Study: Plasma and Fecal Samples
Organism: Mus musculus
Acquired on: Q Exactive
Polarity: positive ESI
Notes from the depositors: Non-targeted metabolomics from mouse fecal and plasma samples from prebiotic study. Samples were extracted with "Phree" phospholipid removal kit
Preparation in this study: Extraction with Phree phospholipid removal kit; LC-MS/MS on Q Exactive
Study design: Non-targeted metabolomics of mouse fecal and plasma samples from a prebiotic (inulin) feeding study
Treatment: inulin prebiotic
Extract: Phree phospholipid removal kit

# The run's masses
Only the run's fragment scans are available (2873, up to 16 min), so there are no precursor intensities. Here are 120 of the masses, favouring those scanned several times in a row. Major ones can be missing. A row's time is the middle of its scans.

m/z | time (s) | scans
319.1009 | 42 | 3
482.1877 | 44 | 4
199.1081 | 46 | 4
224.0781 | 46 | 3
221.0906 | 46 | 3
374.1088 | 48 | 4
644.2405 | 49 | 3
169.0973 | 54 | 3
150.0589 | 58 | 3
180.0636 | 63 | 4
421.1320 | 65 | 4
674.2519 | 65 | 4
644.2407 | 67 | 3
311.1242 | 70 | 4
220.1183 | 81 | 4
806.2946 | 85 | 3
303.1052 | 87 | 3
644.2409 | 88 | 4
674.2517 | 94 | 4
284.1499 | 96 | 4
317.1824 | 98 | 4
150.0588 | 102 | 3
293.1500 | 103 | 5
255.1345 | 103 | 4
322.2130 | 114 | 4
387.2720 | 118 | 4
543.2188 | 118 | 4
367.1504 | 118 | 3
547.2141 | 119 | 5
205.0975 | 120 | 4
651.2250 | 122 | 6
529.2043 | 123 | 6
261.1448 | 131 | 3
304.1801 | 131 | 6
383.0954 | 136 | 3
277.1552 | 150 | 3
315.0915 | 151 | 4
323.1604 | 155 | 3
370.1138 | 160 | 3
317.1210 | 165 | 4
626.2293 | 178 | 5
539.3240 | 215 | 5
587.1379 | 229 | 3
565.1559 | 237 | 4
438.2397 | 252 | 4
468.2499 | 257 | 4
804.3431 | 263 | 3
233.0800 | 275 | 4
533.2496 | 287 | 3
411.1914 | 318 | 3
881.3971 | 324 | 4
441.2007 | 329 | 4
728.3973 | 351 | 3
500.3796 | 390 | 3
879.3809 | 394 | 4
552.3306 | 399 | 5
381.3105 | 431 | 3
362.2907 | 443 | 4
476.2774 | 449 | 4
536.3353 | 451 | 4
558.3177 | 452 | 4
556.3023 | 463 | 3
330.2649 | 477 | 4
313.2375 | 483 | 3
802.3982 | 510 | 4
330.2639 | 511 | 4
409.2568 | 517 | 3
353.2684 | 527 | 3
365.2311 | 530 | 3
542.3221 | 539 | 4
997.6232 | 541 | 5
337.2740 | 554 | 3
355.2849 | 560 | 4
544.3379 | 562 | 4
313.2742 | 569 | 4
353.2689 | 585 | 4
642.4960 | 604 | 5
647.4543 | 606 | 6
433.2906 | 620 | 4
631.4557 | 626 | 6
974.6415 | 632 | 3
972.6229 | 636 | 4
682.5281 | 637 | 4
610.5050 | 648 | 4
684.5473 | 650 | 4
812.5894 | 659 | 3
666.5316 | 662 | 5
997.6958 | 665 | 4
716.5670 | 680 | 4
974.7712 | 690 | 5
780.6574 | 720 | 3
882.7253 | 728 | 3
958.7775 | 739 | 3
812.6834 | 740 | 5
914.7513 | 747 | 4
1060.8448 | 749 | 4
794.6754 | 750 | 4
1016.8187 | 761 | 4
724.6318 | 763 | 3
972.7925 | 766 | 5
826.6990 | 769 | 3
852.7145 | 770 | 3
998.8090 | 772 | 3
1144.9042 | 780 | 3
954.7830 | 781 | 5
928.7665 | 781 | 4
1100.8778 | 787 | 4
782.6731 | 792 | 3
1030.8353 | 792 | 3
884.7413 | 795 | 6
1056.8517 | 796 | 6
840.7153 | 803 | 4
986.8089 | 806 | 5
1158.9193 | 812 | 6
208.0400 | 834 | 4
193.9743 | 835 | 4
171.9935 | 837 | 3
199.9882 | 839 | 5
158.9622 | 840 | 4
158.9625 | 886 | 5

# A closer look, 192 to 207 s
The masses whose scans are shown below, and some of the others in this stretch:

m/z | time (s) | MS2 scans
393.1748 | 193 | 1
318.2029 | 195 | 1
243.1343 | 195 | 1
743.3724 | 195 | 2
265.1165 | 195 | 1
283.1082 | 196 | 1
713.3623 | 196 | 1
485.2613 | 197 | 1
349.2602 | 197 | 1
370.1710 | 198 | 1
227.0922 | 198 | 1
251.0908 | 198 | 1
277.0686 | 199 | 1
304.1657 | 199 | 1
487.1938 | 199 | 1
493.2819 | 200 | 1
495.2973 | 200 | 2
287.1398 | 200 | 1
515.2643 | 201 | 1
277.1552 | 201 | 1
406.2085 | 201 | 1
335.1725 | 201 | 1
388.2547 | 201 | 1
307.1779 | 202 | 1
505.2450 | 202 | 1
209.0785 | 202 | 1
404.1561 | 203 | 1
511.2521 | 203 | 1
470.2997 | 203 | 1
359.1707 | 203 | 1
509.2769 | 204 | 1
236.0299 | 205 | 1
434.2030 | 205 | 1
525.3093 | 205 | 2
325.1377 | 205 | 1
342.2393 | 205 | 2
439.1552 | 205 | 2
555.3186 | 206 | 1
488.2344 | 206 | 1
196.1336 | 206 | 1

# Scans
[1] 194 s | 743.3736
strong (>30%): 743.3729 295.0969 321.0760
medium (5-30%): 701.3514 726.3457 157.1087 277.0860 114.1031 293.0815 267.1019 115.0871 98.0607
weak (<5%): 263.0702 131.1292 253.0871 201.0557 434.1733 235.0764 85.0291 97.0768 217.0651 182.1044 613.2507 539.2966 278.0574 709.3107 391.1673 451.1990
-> Likely Hordatine B glucoside, COc1cc(C=CC(=O)NCCCCNC(=N)N)cc2c1OC(c1ccc(OC3OC(CO)C(O)C(O)C3O)cc1)C2C(=O)NCCCCNC(=N)N or a close isomer (C35H50N8O10, [M+H]+).
Assigned peaks:
  85.0291: C4H5O2+
  98.0607: C5H8NO+
  114.1031: C5H12N3+
  115.0871: C5H11N2O+
  131.1292: C5H15N4+
  157.1087: C6H13N4O+
  201.0557: C12H9O3+
  235.0764: C16H11O2+
  253.0871: C16H13O3+
  267.1019: C17H15O3+
  434.1733: C24H24N3O5+
  701.3514: C34H49N6O10+ (loss of CH2N2)
  726.3457: C35H48N7O10+ (loss of NH3)
  743.3729: precursor

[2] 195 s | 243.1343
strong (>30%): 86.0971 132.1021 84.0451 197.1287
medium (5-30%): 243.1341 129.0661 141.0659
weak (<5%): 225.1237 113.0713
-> Ion formula C11H19N2O4+; adduct and structure open. Likely class: Carboxylic acids and derivatives.
Assigned peaks:
  84.0451: C4H6NO+ (loss of C7H13NO3)
  86.0971: C5H12N+ (loss of C6H7NO4)
  129.0661: C5H9N2O2+ (loss of C6H10O2)
  132.1021: C6H14NO2+ (loss of C5H5NO2)
  141.0659: C6H9N2O2+ (loss of C5H10O2)
  197.1287: C10H17N2O2+ (loss of CH2O2)
  243.1341: precursor

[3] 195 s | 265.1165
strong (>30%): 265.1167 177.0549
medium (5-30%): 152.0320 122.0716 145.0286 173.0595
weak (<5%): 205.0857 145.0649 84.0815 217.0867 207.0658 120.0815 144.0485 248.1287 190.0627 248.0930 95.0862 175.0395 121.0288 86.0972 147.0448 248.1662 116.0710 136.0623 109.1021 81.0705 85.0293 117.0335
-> Ion formula probably C11H18N2NaO4+.
Assigned peaks:
  84.0815: C5H10N+ (loss of C6H8NNaO4)
  120.0815: C8H10N+ (loss of C3H8NNaO4)
  145.0286: C9H5O2+
  145.0649: C10H9O+
  152.0320: C5H7NNaO3+ (loss of C6H11NO)
  173.0595: C11H9O2+
  177.0549: C10H9O3+
  265.1167: precursor

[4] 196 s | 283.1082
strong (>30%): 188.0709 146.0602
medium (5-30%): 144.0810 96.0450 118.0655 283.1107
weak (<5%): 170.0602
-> Ion formula C16H15N2O3+; adduct and structure open.
Assigned peaks:
  96.0450: C5H6NO+ (loss of C11H9NO2)
  118.0655: C8H8N+ (loss of C8H7NO3)
  144.0810: C10H10N+ (loss of C6H5NO3)
  146.0602: C9H8NO+ (loss of C7H7NO2)
  188.0709: C11H10NO2+ (loss of C5H5NO)
  283.1107: precursor
Ranked candidates for C16H15N2O3 [M]+:
  O=C(O)C(Cc1c[nH]c2ccccc12)[n+]1cccc(O)c1 (in silico) (0.23)
  other (0.77)

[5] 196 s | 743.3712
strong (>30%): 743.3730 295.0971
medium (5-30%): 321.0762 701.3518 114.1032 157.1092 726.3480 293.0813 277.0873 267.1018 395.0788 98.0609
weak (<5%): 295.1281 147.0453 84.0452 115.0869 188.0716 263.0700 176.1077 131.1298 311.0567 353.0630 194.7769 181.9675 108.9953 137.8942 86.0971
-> [M+H]+ of C35H50N8O10; a weak lead is Hordatine B glucoside, COc1cc(C=CC(=O)NCCCCNC(=N)N)cc2c1OC(c1ccc(OC3OC(CO)C(O)C(O)C3O)cc1)C2C(=O)NCCCCNC(=N)N or something close to it.
Assigned peaks:
  84.0452: C4H6NO+
  86.0971: C5H12N+
  98.0609: C5H8NO+
  114.1032: C5H12N3+
  115.0869: C5H11N2O+
  131.1298: C5H15N4+
  147.0453: C9H7O2+
  157.1092: C6H13N4O+
  176.1077: C11H14NO+
  188.0716: C11H10NO2+
  267.1018: C17H15O3+
  701.3518: C34H49N6O10+ (loss of CH2N2)
  726.3480: C35H48N7O10+ (loss of NH3)
  743.3730: precursor

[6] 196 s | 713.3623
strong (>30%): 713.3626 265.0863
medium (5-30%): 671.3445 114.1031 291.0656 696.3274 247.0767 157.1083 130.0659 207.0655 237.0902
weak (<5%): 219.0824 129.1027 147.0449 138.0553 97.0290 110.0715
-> By mass alone: 157.1083 C6H13N4O+, 138.0553 C7H8NO2+, 130.0659 C9H8N+, 129.1027 C6H13N2O+, 110.0715 C5H8N3+, 97.0290 C5H5O2+. Often a marker: 130.0659 (indole methylene); isomers are possible.

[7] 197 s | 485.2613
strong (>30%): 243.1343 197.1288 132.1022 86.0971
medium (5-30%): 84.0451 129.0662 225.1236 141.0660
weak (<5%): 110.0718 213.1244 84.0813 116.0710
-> Ion formula probably C22H37N4O8+. Likely class: Carboxylic acids and derivatives.
Assigned peaks:
  84.0451: C4H6NO+
  86.0971: C5H12N+
  110.0718: C5H8N3+
  129.0662: C5H9N2O2+
  132.1022: C6H14NO2+
  141.0660: C6H9N2O2+
  197.1288: C10H17N2O2+
  225.1236: C11H17N2O3+
  243.1343: C11H19N2O4+

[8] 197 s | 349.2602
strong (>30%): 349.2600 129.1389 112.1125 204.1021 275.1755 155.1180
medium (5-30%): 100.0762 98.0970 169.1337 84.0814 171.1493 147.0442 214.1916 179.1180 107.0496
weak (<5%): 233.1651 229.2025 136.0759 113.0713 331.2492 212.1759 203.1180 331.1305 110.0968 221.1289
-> Ion formula probably C19H33N4O2+.
Assigned peaks:
  84.0814: C5H10N+
  98.0970: C6H12N+
  100.0762: C5H10NO+
  107.0496: C7H7O+
  112.1125: C7H14N+
  113.0713: C5H9N2O+
  129.1389: C7H17N2+
  136.0759: C8H10NO+
  147.0442: C9H7O2+
  155.1180: C8H15N2O+ (loss of C11H18N2O)
  169.1337: C9H17N2O+ (loss of C10H16N2O)
  171.1493: C9H19N2O+ (loss of C10H14N2O)
  179.1180: C10H15N2O+ (loss of C9H18N2O)
  204.1021: C12H14NO2+ (loss of C7H19N3)
  214.1916: C11H24N3O+ (loss of C8H9NO)
  229.2025: C11H25N4O+ (loss of C8H8O)
  233.1651: C14H21N2O+ (loss of C5H12N2O)
  275.1755: C16H23N2O2+ (loss of C3H10N2)
  331.2492: C19H31N4O+ (loss of H2O)
  349.2600: precursor
Ranked candidates for C19H32N4O2 [M+H]+:
  8-(4-hydroxyphenyl)-1,5,9,13-tetrazacycloheptadecan-6-one, OC1=NCCCNCCCCNCCCNC(c2ccc(O)cc2)C1 (in silico) (0.09)
  8-(3-hydroxyphenyl)-1,5,9,13-tetrazacycloheptadecan-6-one, O=C1CC(c2cccc(O)c2)NCCCNCCCCNCCCN1 (0.04)
  NCCCNCCCCNCCCNC(=O)C=Cc1ccc(O)cc1 (in silico) (0.03)
  other (0.84)

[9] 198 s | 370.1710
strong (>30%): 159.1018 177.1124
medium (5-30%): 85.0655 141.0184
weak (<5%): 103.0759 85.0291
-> C14H28NO10+; most likely C14H24O10 as [M+NH4]+. No structure assigned.
Assigned peaks:
  85.0655: C5H9O+
  141.0184: C6H5O4+
  159.1018: C8H15O3+
  177.1124: C8H17O4+ (loss of C6H11NO6)

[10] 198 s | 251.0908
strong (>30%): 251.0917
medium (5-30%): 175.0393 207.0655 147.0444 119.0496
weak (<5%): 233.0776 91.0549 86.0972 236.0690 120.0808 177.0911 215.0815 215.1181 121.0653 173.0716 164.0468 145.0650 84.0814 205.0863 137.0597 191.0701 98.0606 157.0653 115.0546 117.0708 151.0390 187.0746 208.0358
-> Ion formula C13H15O5+; adduct and structure open. Likely class: Cinnamic acids and derivatives.
Assigned peaks:
  91.0549: C7H7+ (loss of C6H8O5)
  119.0496: C8H7O+ (loss of C5H8O4)
  121.0653: C8H9O+ (loss of C5H6O4)
  137.0597: C8H9O2+ (loss of C5H6O3)
  145.0650: C10H9O+ (loss of C3H6O4)
  147.0444: C9H7O2+ (loss of C4H8O3)
  175.0393: C10H7O3+ (loss of C3H8O2)
  177.0911: C11H13O2+ (loss of C2H2O3)
  191.0701: C11H11O3+ (loss of C2H4O2)
  205.0863: C12H13O3+ (loss of CH2O2)
  207.0655: C11H11O4+ (loss of C2H4O)
  251.0917: precursor

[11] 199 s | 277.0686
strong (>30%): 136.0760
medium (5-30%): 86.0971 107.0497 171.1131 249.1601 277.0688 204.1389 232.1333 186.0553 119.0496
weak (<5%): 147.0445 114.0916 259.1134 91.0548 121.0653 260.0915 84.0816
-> By mass alone: 107.0497 C7H7O+, 86.0971 C5H12N+. Often a marker: 86.0971 (leucine or isoleucine immonium); isomers are possible.

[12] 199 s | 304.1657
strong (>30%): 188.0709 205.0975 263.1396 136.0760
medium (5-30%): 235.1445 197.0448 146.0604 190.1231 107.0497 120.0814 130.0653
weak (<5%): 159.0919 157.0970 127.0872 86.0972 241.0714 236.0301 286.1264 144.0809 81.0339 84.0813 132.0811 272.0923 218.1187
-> Ion formula C16H22N3O3+; adduct and structure open. Likely class: Carboxylic acids and derivatives.
Assigned peaks:
  107.0497: C7H7O+ (loss of C9H15N3O2)
  120.0814: C8H10N+ (loss of C8H12N2O3)
  127.0872: C6H11N2O+ (loss of C10H11NO2)
  130.0653: C9H8N+ (loss of C7H14N2O3)
  136.0760: C8H10NO+ (loss of C8H12N2O2)
  146.0604: C9H8NO+ (loss of C7H14N2O2)
  157.0970: C7H13N2O2+ (loss of C9H9NO)
  159.0919: C10H11N2+ (loss of C6H11NO3)
  188.0709: C11H10NO2+ (loss of C5H12N2O)
  190.1231: C12H16NO+ (loss of C4H6N2O2)
  205.0975: C11H13N2O2+ (loss of C5H9NO)
  235.1445: C13H19N2O2+ (loss of C3H3NO)
  263.1396: C14H19N2O3+ (loss of C2H3N)

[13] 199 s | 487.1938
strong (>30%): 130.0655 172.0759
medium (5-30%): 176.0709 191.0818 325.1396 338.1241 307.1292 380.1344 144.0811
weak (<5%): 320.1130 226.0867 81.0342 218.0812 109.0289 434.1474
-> C21H31N2O11+; most likely C21H27NO11 as [M+NH4]+. No structure assigned.
Assigned peaks:
  130.0655: C9H8N+
  144.0811: C10H10N+
  172.0759: C11H10NO+
  176.0709: C10H10NO2+
  191.0818: C10H11N2O2+
  307.1292: C15H19N2O5+ (loss of C6H12O6)
  320.1130: C16H18NO6+ (loss of C5H13NO5)
  325.1396: C15H21N2O6+ (loss of C6H10O5)
  338.1241: C16H20NO7+ (loss of C5H11NO4)
  380.1344: C18H22NO8+ (loss of C3H9NO3)

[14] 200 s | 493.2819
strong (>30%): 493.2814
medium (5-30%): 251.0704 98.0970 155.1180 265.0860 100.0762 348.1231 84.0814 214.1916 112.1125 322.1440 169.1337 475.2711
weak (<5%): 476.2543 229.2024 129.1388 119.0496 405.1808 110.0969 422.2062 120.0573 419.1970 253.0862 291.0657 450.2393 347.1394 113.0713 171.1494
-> [M+H]+ of C28H36N4O4; a weak lead is O=C1C2c3cc(ccc3OC2c2ccc(O)cc2)C2CC(O)=NCCCN1CCCCNCCCN2 or something close to it.
Assigned peaks:
  84.0814: C5H10N+
  98.0970: C6H12N+
  100.0762: C5H10NO+
  110.0969: C7H12N+
  112.1125: C7H14N+
  113.0713: C5H9N2O+
  119.0496: C8H7O+
  120.0573: C8H8O+•
  129.1388: C7H17N2+
  155.1180: C8H15N2O+
  169.1337: C9H17N2O+
  171.1494: C9H19N2O+
  214.1916: C11H24N3O+
  229.2024: C11H25N4O+
  251.0704: C16H11O3+
  253.0862: C16H13O3+
  265.0860: C17H13O3+
  291.0657: C18H11O4+
  322.1440: C20H20NO3+ (loss of C8H17N3O)
  347.1394: C21H19N2O3+ (loss of C7H18N2O)
  348.1231: C21H18NO4+ (loss of C7H19N3)
  405.1808: C24H25N2O4+ (loss of C4H12N2)
  419.1970: C25H27N2O4+ (loss of C3H10N2)
  450.2393: C26H32N3O4+ (loss of C2H5N)
  475.2711: C28H35N4O3+ (loss of H2O)
  476.2543: C28H34N3O4+ (loss of NH3)
  493.2814: precursor
Ranked candidates for C28H36N4O4 [M+H]+:
  O=C1C2c3cc(ccc3OC2c2ccc(O)cc2)C2CC(O)=NCCCN1CCCCNCCCN2 (0.28)
  O=C1CC2NCCCNCCCCN(CCCN1)C(=O)C=Cc1ccc(O)c(c1)Oc1ccc2cc1 (0.17)
  O=C1CC2NCCCCNCCCN(CCCN1)C(=O)C1c3cc2ccc3OC1c1ccc(O)cc1 (0.05)
  O=C1CC2NCCCNCCCCN(CCCN1)C(=O)C1c3c(cccc32)OC1c1ccc(O)cc1 (0.04)
  other (0.46)

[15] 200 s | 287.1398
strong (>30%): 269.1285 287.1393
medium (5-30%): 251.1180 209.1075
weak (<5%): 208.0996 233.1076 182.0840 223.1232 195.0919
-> C16H19N2O3+; most likely C16H18N2O3 as [M+H]+. No structure assigned. Likely class: Harmala alkaloids.
Assigned peaks:
  209.1075: C14H13N2+ (loss of C2H6O3)
  233.1076: C16H13N2+ (loss of 3 H2O)
  251.1180: C16H15N2O+ (loss of 2 H2O)
  269.1285: C16H17N2O2+ (loss of H2O)
  287.1393: precursor
Ranked candidates for C16H18N2O3 [M+H]+:
  OCC(O)C(O)CCc1nccc2c1[nH]c1ccccc12 (in silico) (0.11)
  other (0.89)

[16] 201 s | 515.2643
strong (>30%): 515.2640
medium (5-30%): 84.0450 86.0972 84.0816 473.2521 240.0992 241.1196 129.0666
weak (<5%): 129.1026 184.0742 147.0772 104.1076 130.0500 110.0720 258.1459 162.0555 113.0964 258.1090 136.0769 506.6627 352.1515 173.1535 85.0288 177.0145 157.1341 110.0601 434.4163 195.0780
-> Appears at about the same time as scan 14, and the two masses fit one molecule, C28H36N4O4, as [M+H]+ there and [M+Na]+ here. Going by this scan only: By mass alone: 157.1341 C8H17N2O+, 130.0500 C5H8NO3+, 129.1026 C6H13N2O+, 113.0964 C7H13O+, 104.1076 C5H14NO+, 86.0972 C5H12N+, 85.0288 C4H5O2+, 84.0816 C5H10N+, 84.0450 C4H6NO+. Often a marker: 104.1076 (choline), 84.0816 (lysine or pipecolate immonium), 84.0450 (glutamate or glutamine fragment); isomers are possible.

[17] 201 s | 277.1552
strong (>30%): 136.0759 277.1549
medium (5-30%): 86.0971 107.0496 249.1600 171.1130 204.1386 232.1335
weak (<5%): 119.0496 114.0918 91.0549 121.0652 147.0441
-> Neutral formula C15H20N2O3 ([M+H]+); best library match Cyclo(Tyr-Leu), SMILES CC(C)CC1NC(=O)C(Cc2ccc(O)cc2)NC1=O. Isomers are not excluded. Class: Organic acids and derivatives / Carboxylic acids and derivatives.
Assigned peaks:
  86.0971: C5H12N+ (loss of C10H9NO3)
  91.0549: C7H7+ (loss of C8H14N2O3)
  107.0496: C7H7O+ (loss of C8H14N2O2)
  114.0918: C6H12NO+ (loss of C9H9NO2)
  119.0496: C8H7O+ (loss of C7H14N2O2)
  121.0652: C8H9O+ (loss of C7H12N2O2)
  136.0759: C8H10NO+ (loss of C7H11NO2)
  147.0441: C9H7O2+ (loss of C6H14N2O)
  171.1130: C8H15N2O2+ (loss of C7H6O)
  204.1386: C13H18NO+ (loss of C2H3NO2)
  232.1335: C14H18NO2+ (loss of CH3NO)
  249.1600: C14H21N2O2+ (loss of CO)
  277.1549: precursor

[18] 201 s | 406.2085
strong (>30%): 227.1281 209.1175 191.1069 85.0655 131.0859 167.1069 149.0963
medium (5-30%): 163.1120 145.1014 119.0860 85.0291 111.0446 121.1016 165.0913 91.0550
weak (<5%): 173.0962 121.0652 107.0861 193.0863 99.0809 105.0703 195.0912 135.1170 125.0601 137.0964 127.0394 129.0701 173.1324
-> [M+NH4]+ of 12:4+3O fatty acyl hexoside (C18H28O9); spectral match. O=C(O)CC1CCC(=O)C1CC=CCCOC1OC(CO)C(O)C(O)C1O No standard was run, so an isomer is possible. Compound class: Fatty Acyls.
Assigned peaks:
  85.0291: C4H5O2+
  85.0655: C5H9O+
  91.0550: C7H7+
  99.0809: C6H11O+
  105.0703: C8H9+
  107.0861: C8H11+
  111.0446: C6H7O2+
  119.0860: C9H11+
  121.0652: C8H9O+
  121.1016: C9H13+
  125.0601: C7H9O2+
  129.0701: C10H9+
  131.0859: C10H11+
  135.1170: C10H15+
  137.0964: C9H13O+
  145.1014: C11H13+
  149.0963: C10H13O+
  163.1120: C11H15O+
  165.0913: C10H13O2+
  167.1069: C10H15O2+
  173.0962: C12H13O+
  191.1069: C12H15O2+
  209.1175: C12H17O3+ (loss of C6H15NO6)
  227.1281: C12H19O4+ (loss of C6H13NO5)

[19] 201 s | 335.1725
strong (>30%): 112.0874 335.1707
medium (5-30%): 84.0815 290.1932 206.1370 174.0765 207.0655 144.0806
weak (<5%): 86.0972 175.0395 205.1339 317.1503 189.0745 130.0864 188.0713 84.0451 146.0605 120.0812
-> By mass alone: 144.0806 C10H10N+, 84.0815 C5H10N+.

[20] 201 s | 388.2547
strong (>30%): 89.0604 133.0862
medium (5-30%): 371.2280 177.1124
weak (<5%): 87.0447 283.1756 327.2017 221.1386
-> [M+NH4]+ of C16H34O9: Octaethylene glycol, OCCOCCOCCOCCOCCOCCOCCOCCO. Likely class: Organooxygen compounds.
Assigned peaks:
  89.0604: C4H9O2+ (*CCOCCO)
  133.0862: C6H13O3+ (*CCOCCOCCO)
  177.1124: C8H17O4+ (*CCOCCOCCOCCO)
  371.2280: C16H35O9+ (loss of NH3)
Ranked candidates for C16H34O9 [M+NH4]+:
  Octaethylene glycol, OCCOCCOCCOCCOCCOCCOCCOCCO (0.91)
  other (0.09)

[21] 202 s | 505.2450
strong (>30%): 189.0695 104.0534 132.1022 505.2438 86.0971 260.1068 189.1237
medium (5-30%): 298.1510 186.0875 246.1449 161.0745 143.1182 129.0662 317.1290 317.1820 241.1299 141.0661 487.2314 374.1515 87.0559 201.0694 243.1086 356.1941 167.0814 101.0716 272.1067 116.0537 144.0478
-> C20H37N6O7S+; most likely C20H36N6O7S as [M+H]+. No structure assigned.
Assigned peaks:
  86.0971: C5H12N+
  87.0559: C3H7N2O+
  101.0716: C4H9N2O+
  104.0534: C4H10NS+
  116.0537: C5H10NS+
  129.0662: C5H9N2O2+
  132.1022: C6H14NO2+
  141.0661: C6H9N2O2+
  143.1182: C7H15N2O+
  144.0478: C6H10NOS+
  161.0745: C6H13N2OS+
  167.0814: C8H11N2O2+
  186.0875: C7H12N3O3+
  189.1237: C8H17N2O3+
  243.1086: C9H15N4O4+
  246.1449: C10H20N3O4+
  298.1510: C12H20N5O4+
  317.1290: C12H21N4O4S+ (loss of C8H16N2O3)
  317.1820: C13H25N4O5+ (loss of C7H12N2O2S)
  356.1941: C15H26N5O5+ (loss of C5H11NO2S)
  505.2438: precursor

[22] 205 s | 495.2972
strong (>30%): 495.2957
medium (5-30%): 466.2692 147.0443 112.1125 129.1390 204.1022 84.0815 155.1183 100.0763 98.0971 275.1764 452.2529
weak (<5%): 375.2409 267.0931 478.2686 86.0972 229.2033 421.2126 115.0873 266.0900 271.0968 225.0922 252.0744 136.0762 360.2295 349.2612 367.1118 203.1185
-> [M+H]+ of C28H38N4O4; a weak lead is O=C1CC(c2ccc(O)cc2)NCCCNCCCCN(C(=O)C=Cc2ccc(O)cc2)CCCN1 or something close to it.
Assigned peaks:
  84.0815: C5H10N+
  86.0972: C5H12N+
  98.0971: C6H12N+
  100.0763: C5H10NO+
  112.1125: C7H14N+
  115.0873: C5H11N2O+
  129.1390: C7H17N2+
  136.0762: C8H10NO+
  147.0443: C9H7O2+
  155.1183: C8H15N2O+
  203.1185: C12H15N2O+
  204.1022: C12H14NO2+
  225.0922: C15H13O2+
  229.2033: C11H25N4O+
  267.0931: C19H11N2+
  271.0968: C16H15O4+
  275.1764: C16H23N2O2+
  349.2612: C19H33N4O2+ (loss of C9H6O2)
  360.2295: C20H30N3O3+ (loss of C8H9NO)
  375.2409: C20H31N4O3+ (loss of C8H8O)
  421.2126: C25H29N2O4+ (loss of C3H10N2)
  466.2692: C27H36N3O4+ (loss of CH3N)
  495.2957: precursor
Ranked candidates for C28H38N4O4 [M+H]+:
  O=C1CC(c2ccc(O)cc2)NCCCNCCCCN(C(=O)C=Cc2ccc(O)cc2)CCCN1 (0.40)
  other (0.60)

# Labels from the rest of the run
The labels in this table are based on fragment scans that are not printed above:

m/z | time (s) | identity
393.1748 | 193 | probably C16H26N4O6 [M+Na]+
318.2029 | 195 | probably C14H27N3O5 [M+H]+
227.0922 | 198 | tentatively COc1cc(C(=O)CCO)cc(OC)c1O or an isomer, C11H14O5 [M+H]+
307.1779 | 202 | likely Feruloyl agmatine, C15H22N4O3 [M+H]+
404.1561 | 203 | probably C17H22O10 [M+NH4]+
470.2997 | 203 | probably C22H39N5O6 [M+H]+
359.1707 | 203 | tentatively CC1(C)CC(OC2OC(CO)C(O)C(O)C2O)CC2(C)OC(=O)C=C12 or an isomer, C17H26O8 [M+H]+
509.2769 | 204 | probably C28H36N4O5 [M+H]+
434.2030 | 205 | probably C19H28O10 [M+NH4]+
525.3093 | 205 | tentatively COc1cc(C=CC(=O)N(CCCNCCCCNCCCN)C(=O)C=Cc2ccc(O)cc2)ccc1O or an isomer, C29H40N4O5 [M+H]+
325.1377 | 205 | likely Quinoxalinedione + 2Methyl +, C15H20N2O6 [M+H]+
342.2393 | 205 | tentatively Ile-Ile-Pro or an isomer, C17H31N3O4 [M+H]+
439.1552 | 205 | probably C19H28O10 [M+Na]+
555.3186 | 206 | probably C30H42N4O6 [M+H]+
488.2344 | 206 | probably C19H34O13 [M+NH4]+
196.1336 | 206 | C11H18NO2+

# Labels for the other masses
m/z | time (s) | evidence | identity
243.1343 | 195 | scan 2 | C11H19N2O4+
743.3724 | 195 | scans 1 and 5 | likely Hordatine B glucoside or an isomer, C35H50N8O10 [M+H]+
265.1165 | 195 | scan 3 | tentatively C11H18N2NaO4+
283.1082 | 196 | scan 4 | C16H15N2O3+
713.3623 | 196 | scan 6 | unassigned
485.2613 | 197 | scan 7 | tentatively C22H37N4O8+
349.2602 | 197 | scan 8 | tentatively C19H33N4O2+
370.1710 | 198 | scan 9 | probably C14H24O10 [M+NH4]+
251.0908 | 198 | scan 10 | C13H15O5+
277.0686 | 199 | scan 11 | unassigned
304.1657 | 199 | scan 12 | C16H22N3O3+
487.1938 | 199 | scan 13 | probably C21H27NO11 [M+NH4]+
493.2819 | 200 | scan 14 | tentatively O=C1C2c3cc(ccc3OC2c2ccc(O)cc2)C2CC(O)=NCCCN1CCCCNCCCN2 or an isomer, C28H36N4O4 [M+H]+
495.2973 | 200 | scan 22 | tentatively O=C1CC(c2ccc(O)cc2)NCCCNCCCCN(C(=O)C=Cc2ccc(O)cc2)CCCN1 or an isomer, C28H38N4O4 [M+H]+
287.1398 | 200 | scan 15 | probably C16H18N2O3 [M+H]+
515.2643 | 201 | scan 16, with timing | probably [M+Na]+ of the molecule that gives 493.2819 (C28H36N4O4)
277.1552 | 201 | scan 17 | putatively Cyclo(Tyr-Leu) or an isomer, C15H20N2O3 [M+H]+
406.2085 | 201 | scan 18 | putatively 12:4+3O fatty acyl hexoside or an isomer, C18H28O9 [M+NH4]+
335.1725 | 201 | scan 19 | unassigned
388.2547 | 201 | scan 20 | Octaethylene glycol, C16H34O9 [M+NH4]+, usually a lab contaminant
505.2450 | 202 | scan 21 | probably C20H36N6O7S [M+H]+
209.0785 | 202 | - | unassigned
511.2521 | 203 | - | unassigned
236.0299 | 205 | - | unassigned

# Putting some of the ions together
- At 200 s, 2 masses probably come from one molecule, tentatively O=C1C2c3cc(ccc3OC2c2ccc(O)cc2)C2CC(O)=NCCCN1CCCCNCCCN2 or an isomer (C28H36N4O4): 493.2819 [M+H]+ and 515.2643 [M+Na]+.